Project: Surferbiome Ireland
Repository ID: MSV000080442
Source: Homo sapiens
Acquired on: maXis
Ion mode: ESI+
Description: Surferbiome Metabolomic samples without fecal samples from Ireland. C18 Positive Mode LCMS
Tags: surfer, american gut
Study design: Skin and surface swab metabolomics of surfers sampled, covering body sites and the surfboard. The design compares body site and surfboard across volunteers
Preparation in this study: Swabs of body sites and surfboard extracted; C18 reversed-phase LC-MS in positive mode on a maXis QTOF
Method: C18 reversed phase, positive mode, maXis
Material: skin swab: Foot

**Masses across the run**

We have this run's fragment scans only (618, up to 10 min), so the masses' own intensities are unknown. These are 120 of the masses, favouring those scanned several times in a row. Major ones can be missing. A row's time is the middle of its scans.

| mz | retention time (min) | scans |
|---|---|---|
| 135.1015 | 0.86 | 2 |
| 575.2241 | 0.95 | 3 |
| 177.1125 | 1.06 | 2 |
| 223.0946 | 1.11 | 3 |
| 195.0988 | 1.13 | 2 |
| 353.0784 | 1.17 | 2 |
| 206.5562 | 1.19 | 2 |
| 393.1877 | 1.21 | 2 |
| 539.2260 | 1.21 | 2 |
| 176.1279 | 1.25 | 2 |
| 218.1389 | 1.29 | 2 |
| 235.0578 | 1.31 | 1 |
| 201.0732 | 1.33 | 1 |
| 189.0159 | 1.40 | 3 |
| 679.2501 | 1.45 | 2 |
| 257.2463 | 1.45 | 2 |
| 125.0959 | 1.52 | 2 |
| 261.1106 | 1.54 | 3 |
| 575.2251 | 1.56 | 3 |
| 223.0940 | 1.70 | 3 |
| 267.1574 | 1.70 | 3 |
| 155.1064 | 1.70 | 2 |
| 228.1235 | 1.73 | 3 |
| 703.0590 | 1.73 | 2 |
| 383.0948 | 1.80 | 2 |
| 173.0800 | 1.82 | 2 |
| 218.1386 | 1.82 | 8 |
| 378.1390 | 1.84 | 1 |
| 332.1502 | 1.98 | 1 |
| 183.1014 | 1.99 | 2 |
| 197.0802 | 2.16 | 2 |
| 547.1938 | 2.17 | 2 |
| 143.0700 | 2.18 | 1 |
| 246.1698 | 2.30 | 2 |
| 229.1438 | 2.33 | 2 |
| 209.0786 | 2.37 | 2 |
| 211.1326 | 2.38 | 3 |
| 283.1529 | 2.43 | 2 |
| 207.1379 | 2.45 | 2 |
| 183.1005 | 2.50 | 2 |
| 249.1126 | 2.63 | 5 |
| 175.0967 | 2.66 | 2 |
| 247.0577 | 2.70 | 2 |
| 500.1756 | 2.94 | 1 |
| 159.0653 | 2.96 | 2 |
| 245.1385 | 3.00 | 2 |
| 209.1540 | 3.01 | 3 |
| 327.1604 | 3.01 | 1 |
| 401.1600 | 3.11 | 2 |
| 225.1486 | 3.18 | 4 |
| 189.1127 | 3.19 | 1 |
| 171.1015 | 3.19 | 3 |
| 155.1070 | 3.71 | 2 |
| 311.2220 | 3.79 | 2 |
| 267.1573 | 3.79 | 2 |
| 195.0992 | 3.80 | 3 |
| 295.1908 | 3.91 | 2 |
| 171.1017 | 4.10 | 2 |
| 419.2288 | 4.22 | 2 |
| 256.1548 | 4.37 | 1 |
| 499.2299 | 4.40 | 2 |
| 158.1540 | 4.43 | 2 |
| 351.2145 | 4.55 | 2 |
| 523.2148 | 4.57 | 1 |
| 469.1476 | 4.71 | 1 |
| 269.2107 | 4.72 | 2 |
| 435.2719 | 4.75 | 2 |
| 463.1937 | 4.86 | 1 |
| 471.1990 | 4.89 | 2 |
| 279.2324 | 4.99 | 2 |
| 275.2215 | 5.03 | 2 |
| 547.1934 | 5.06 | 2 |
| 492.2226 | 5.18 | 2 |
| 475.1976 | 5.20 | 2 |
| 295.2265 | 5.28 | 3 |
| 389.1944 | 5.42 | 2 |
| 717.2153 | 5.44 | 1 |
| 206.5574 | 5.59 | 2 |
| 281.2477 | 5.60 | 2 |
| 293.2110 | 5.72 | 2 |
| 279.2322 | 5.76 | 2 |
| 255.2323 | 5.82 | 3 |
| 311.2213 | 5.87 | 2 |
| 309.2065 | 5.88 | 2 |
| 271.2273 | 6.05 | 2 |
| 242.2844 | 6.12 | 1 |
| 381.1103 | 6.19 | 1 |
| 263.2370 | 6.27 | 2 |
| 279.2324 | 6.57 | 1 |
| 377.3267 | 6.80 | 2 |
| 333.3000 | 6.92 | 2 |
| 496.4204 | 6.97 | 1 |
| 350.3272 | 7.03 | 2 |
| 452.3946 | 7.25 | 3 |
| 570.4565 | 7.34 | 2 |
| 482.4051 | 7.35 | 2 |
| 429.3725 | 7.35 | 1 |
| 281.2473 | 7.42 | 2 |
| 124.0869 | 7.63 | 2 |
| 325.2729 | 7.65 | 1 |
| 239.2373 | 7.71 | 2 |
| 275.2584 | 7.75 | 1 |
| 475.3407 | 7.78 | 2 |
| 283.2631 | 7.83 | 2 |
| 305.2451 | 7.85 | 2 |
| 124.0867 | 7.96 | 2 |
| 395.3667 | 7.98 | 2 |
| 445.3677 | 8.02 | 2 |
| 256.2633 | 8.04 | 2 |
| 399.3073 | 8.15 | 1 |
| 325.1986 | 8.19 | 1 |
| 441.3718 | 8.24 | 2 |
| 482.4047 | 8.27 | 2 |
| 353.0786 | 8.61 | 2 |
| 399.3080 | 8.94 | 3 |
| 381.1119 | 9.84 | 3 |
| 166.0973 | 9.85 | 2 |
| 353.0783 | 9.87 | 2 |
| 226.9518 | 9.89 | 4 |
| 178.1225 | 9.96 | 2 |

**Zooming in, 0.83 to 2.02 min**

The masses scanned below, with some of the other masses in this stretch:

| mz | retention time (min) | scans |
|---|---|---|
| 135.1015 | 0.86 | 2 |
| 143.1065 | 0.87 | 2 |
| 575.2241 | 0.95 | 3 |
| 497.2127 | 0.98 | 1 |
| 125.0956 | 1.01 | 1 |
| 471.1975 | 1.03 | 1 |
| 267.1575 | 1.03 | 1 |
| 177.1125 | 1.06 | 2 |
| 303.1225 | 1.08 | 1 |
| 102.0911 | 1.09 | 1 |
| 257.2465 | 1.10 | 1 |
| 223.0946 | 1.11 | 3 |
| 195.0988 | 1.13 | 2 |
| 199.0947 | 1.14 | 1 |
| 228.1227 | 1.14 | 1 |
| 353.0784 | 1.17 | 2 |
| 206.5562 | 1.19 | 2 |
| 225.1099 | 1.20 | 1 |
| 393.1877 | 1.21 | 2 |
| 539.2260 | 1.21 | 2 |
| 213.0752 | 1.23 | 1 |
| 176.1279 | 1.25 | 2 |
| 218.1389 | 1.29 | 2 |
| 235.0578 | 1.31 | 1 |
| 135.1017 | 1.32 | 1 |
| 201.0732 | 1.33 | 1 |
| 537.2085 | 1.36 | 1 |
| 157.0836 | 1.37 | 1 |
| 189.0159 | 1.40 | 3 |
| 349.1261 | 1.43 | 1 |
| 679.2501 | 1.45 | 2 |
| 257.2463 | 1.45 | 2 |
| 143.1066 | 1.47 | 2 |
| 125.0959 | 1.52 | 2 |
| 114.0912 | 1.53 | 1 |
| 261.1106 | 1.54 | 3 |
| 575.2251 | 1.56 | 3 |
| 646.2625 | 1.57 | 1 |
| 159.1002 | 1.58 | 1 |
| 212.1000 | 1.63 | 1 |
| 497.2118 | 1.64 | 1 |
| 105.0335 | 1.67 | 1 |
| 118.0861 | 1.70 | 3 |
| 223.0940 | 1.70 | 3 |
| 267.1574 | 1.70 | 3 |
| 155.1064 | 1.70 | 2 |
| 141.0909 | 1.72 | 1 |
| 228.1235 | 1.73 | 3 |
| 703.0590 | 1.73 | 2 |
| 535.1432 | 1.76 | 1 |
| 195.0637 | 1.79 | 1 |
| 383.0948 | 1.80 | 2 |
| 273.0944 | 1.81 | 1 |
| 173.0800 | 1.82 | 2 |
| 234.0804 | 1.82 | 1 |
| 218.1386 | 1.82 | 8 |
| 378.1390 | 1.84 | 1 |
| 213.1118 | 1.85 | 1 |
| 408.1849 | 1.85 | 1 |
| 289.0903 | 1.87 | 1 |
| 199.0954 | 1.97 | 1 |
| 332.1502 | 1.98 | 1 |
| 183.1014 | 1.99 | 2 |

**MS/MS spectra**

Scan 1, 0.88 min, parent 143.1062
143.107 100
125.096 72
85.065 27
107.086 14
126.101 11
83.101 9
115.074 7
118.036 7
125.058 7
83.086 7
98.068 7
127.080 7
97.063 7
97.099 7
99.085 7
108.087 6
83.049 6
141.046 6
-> Fragments: 125.096 C8H13O+, 85.065 C5H9O+. Composition C8H15O2+; not identified further. (p = 0.97).
Possible structures for C8H14O2 [M+H]+ (probability): CCCC1CCCC(=O)O1, p=0.23; gamma-Octanolactone, CCCCC1CCC(=O)O1, p=0.06; something else, p=0.71

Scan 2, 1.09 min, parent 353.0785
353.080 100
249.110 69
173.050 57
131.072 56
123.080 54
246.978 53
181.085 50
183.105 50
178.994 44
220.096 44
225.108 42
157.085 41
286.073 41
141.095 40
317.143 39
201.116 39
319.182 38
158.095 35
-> No confident match or formula.

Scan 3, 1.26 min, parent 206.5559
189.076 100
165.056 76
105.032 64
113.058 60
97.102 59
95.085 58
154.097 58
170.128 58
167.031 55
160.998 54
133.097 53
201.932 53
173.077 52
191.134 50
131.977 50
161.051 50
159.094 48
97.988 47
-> No annotation.

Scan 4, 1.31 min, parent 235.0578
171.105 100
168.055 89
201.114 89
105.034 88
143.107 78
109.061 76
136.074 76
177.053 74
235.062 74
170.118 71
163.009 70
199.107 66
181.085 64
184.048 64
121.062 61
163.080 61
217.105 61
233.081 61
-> Tentative composition C10H12NaO5+. Another ion of the same compound would help confirm this.

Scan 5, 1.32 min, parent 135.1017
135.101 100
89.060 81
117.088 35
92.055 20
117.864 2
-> Likely formula C6H14O3 ([M+H]+, ion C6H15O3+). (p = 0.97). Class: Organooxygen compounds.
Possible structures for C6H14O3 [M+H]+ (probability): 2-(2-Ethoxyethoxy)ethanol, CCOCCOCCO, p=0.25; something else, p=0.75

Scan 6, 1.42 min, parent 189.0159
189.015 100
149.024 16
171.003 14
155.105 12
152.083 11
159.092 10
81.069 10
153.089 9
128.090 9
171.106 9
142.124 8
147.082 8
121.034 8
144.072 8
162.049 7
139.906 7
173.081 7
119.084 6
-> Unknown.

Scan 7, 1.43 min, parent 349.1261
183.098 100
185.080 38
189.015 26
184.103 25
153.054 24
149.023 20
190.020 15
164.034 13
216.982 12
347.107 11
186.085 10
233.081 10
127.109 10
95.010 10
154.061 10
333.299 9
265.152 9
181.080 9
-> Assigned ions: 189.015 C8H6NaO4+, 185.080 C9H13O4+, 183.098 C8H16NaO3+, 153.054 C8H9O3+. Tentative composition C16H22NaO7+. (p = 0.80)

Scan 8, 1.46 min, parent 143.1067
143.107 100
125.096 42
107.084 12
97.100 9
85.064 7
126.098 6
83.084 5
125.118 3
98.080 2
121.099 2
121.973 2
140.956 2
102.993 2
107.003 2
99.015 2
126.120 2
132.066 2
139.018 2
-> Losses from the precursor: H2O to 125.096, CH2O2 to 97.100, C2H4O2 to 83.084. Composition C8H15O2+; not identified further. A better scan would help confirm this. (p = 0.98).
Possible structures for C8H14O2 [M+H]+ (probability): CCCC1CCCC(=O)O1, p=0.17; 4,6-dimethyloxepan-2-one, CC1COC(=O)CC(C)C1, p=0.08; 5,7-dimethyloxepan-2-one, CC1CCC(=O)OC(C)C1, p=0.07; gamma-Octanolactone, CCCCC1CCC(=O)O1, p=0.04; 5-(2-methylpropyl)oxolan-2-one, CC(C)CC1CCC(=O)O1, p=0.03; something else, p=0.61

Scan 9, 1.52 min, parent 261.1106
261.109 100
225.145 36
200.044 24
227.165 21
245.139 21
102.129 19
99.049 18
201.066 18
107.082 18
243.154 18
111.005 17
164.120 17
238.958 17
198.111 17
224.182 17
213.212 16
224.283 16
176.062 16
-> Tentative composition C13H18NaO4+. A better scan would help confirm this. Much of the strong signal is not assigned to this ion.

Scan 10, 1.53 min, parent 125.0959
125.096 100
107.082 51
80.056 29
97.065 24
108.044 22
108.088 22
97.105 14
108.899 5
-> Losses from the precursor: C2H4 to 97.065. Tentative composition C8H13O+.

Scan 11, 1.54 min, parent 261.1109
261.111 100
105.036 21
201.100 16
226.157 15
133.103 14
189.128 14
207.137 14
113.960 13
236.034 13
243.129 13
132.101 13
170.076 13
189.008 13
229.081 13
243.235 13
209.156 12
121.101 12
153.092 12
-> Tentative composition C13H18NaO4+. A better scan would help confirm this. Much of the strong signal is not assigned to this ion.

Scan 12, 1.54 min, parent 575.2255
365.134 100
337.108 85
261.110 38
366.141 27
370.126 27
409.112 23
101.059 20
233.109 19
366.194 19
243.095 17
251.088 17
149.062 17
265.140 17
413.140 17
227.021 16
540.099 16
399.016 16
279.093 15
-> Likely formula C31H36O9 ([M+Na]+, ion C31H36NaO9+). A better scan would help confirm this. (p = 0.74)

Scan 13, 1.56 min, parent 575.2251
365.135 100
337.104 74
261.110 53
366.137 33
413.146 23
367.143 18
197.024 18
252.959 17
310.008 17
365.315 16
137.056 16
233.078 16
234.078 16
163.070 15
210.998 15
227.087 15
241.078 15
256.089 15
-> Likely formula C31H36O9 ([M+Na]+, ion C31H36NaO9+). A better scan would help confirm this. (p = 0.72)

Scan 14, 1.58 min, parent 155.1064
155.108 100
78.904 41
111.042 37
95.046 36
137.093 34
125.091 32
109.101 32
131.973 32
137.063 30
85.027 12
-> Losses from the precursor: CH2O2 to 109.101. Composition C9H15O2+; not identified further. A better scan would help confirm this.

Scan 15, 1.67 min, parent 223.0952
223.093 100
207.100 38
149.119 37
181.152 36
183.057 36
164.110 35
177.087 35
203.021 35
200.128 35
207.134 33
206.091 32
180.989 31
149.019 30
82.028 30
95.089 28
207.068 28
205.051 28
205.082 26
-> Tentative composition C10H16NaO4+. A better scan would help confirm this. Much of the strong signal is not assigned to this ion.

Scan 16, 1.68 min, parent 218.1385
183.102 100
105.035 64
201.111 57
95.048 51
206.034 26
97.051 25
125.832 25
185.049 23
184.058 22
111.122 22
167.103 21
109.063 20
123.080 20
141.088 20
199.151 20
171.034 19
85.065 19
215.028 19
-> Losses from the precursor: NH3 to 201.111, H2O + NH3 to 183.102. Assigned product ions: 201.111 C10H17O4+, 183.102 C10H15O3+, 123.080 C8H11O+. Composition C10H20NO4+; not identified further. Much of the strong signal is not assigned to this ion.

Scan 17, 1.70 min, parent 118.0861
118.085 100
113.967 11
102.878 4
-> Tentative composition C5H12NO2+. A better scan would help confirm this.

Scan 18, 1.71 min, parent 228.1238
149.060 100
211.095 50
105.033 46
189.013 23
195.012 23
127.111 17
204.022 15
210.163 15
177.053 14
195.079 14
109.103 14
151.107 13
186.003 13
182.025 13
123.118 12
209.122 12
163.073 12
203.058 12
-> Assigned ions: 149.060 C9H9O2+, 105.033 C7H5O+. Composition C11H18NO4+; not identified further.

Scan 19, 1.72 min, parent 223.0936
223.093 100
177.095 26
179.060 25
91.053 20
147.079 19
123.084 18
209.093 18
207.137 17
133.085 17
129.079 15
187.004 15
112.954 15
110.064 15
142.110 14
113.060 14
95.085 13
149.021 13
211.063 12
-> Tentative composition C10H16NaO4+. A better scan would help confirm this.

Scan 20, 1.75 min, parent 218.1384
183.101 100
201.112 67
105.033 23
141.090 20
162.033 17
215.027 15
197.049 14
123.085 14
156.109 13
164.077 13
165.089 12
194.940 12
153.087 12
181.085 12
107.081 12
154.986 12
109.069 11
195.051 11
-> Losses from the precursor: NH3 to 201.112, H2O + NH3 to 183.101. Assigned ions: 201.112 C10H17O4+, 183.101 C10H15O3+, 105.033 C7H5O+. Composition C10H20NO4+; not identified further. Much of the strong signal is not assigned to this ion.

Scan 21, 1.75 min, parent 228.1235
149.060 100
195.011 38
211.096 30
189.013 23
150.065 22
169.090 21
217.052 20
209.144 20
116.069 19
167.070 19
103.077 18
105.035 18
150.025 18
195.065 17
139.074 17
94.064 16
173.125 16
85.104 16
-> Losses from the precursor: NH3 to 211.096. Assigned product ions: 211.096 C11H15O4+, 149.060 C9H9O2+. Composition C11H18NO4+; not identified further. Much of the strong signal is not assigned to this ion.

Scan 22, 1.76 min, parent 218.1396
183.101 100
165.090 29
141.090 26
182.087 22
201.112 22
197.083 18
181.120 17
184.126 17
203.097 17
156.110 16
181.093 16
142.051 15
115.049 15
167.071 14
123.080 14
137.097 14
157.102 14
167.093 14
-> Losses from the precursor: NH3 to 201.112, H2O + NH3 to 183.101. Assigned ions: 201.112 C10H17O4+, 183.101 C10H15O3+, 165.090 C10H13O2+, 123.080 C8H11O+. Composition C10H20NO4+; not identified further.

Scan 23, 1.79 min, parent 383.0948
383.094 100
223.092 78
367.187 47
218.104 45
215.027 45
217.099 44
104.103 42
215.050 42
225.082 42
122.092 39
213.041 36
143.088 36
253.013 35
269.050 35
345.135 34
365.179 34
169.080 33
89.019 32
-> Tentative composition C15H20NaO10+. Another ion of the same compound would help confirm this.

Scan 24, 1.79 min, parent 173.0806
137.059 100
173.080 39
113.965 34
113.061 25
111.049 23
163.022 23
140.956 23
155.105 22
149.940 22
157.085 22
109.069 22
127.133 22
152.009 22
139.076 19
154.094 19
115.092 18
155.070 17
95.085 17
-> Losses from the precursor: H2O to 155.070, 2 H2O to 137.059. Tentative composition C8H13O4+. Much of the strong signal is not assigned to this ion.

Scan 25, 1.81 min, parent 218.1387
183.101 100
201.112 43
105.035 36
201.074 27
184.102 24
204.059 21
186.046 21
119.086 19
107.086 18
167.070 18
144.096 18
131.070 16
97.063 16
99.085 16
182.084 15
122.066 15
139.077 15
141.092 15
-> Losses from the precursor: NH3 to 201.112, H2O + NH3 to 183.101. Fragments: 201.112 C10H17O4+, 183.101 C10H15O3+, 119.086 C9H11+. Composition C10H20NO4+; not identified further.

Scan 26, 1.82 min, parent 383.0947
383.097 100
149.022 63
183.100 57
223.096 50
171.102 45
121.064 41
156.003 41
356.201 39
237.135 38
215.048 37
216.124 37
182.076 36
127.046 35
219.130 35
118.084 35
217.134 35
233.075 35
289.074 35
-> Tentative composition C15H20NaO10+. Another ion of the same compound would help confirm this.

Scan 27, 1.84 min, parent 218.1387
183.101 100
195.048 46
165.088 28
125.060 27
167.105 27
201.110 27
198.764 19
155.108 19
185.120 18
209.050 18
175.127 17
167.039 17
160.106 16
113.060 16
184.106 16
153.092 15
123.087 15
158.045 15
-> Losses from the precursor: H2O + NH3 to 183.101. Fragments: 183.101 C10H15O3+, 125.060 C7H9O2+. Composition C10H20NO4+; not identified further. Much of the strong signal is not assigned to this ion.

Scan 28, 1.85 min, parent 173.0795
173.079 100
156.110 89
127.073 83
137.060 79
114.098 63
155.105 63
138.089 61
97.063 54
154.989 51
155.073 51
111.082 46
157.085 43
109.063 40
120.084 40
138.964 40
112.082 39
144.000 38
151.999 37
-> Losses from the precursor: CH2O2 to 127.073, CH2O2 + H2O to 109.063.

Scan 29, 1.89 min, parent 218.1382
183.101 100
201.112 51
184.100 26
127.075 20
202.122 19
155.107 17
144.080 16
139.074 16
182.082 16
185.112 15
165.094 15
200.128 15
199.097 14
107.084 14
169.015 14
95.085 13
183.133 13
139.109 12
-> Losses from the precursor: NH3 to 201.112, H2O to 200.128, H2O + NH3 to 183.101, C3H9NO2 to 127.075. Assigned ions: 201.112 C10H17O4+, 183.101 C10H15O3+. Composition C10H20NO4+; not identified further.

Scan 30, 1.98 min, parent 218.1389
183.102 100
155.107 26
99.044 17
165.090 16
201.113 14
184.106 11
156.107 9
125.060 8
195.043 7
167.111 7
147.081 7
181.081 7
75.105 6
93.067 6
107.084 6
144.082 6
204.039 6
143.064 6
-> Losses from the precursor: NH3 to 201.113, H2O + NH3 to 183.102. Composition C10H20NO4+; not identified further. A better scan would help confirm this. (p = 0.97)

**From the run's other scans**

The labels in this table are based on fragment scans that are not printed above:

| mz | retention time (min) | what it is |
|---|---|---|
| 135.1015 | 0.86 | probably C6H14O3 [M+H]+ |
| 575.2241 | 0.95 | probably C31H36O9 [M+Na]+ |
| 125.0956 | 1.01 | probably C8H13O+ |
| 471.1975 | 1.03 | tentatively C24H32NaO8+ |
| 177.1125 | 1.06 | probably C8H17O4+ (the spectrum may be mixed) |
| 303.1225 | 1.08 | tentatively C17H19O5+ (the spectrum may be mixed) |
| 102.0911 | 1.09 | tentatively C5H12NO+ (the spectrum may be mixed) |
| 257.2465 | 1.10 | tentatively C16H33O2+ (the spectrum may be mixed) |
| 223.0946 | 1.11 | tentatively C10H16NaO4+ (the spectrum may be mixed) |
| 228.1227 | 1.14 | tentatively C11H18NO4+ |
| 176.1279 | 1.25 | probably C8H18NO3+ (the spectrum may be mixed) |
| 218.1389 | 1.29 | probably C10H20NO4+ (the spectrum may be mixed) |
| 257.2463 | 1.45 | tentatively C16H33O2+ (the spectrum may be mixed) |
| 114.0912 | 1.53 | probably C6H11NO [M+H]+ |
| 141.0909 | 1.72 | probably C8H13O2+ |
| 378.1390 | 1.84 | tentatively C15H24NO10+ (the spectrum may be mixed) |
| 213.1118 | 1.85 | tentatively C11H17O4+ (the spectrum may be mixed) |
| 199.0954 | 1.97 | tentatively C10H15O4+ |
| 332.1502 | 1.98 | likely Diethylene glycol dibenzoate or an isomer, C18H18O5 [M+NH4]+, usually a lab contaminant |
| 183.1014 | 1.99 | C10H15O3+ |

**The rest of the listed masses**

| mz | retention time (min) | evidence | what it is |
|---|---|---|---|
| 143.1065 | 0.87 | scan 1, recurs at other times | C8H15O2+ (perhaps background, or a peak's tail) |
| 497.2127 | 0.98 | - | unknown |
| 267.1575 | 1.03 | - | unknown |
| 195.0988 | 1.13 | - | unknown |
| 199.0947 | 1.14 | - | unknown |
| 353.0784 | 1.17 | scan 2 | unknown |
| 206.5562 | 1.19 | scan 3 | unknown |
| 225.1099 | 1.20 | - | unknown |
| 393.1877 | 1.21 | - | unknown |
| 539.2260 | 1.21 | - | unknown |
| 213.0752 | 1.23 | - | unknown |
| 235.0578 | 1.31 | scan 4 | tentatively C10H12NaO5+ |
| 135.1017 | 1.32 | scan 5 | probably C6H14O3 [M+H]+ |
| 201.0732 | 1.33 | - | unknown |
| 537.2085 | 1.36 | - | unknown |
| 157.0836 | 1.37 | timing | probably [M+Na]+ of the molecule that gives 135.1017 (C6H14O3) |
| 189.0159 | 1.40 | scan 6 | unknown |
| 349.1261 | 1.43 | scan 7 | tentatively C16H22NaO7+ |
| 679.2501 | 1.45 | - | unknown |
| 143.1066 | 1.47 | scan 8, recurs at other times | probably C8H15O2+ (perhaps background, or a peak's tail) |
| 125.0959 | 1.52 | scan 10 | tentatively C8H13O+ |
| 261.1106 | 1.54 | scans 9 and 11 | tentatively C13H18NaO4+ (the spectrum may be mixed) |
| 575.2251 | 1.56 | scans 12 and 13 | probably C31H36O9 [M+Na]+ |
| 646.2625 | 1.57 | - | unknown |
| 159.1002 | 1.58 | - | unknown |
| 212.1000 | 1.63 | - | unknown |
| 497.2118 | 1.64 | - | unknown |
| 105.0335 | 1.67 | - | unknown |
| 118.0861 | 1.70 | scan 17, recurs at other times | tentatively C5H12NO2+ (perhaps background, or a peak's tail) |
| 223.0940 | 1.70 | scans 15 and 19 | tentatively C10H16NaO4+ (the spectrum may be mixed) |
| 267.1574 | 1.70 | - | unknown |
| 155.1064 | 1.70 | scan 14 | probably C9H15O2+ |
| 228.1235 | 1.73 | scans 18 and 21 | probably C11H18NO4+ |
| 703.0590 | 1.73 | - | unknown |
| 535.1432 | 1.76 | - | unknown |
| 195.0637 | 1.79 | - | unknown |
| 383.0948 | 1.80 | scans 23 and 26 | tentatively C15H20NaO10+ |
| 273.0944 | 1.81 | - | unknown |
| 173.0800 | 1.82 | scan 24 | tentatively C8H13O4+ (the spectrum may be mixed) |
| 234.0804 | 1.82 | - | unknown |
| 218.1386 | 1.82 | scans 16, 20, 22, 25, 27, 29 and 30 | probably C10H20NO4+ (the spectrum may be mixed) |
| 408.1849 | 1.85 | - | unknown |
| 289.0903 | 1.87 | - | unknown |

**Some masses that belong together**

- At 1.32 min, 2 masses probably come from one molecule, C6H14O3: 135.1017 [M+H]+ and 157.0836 [M+Na]+.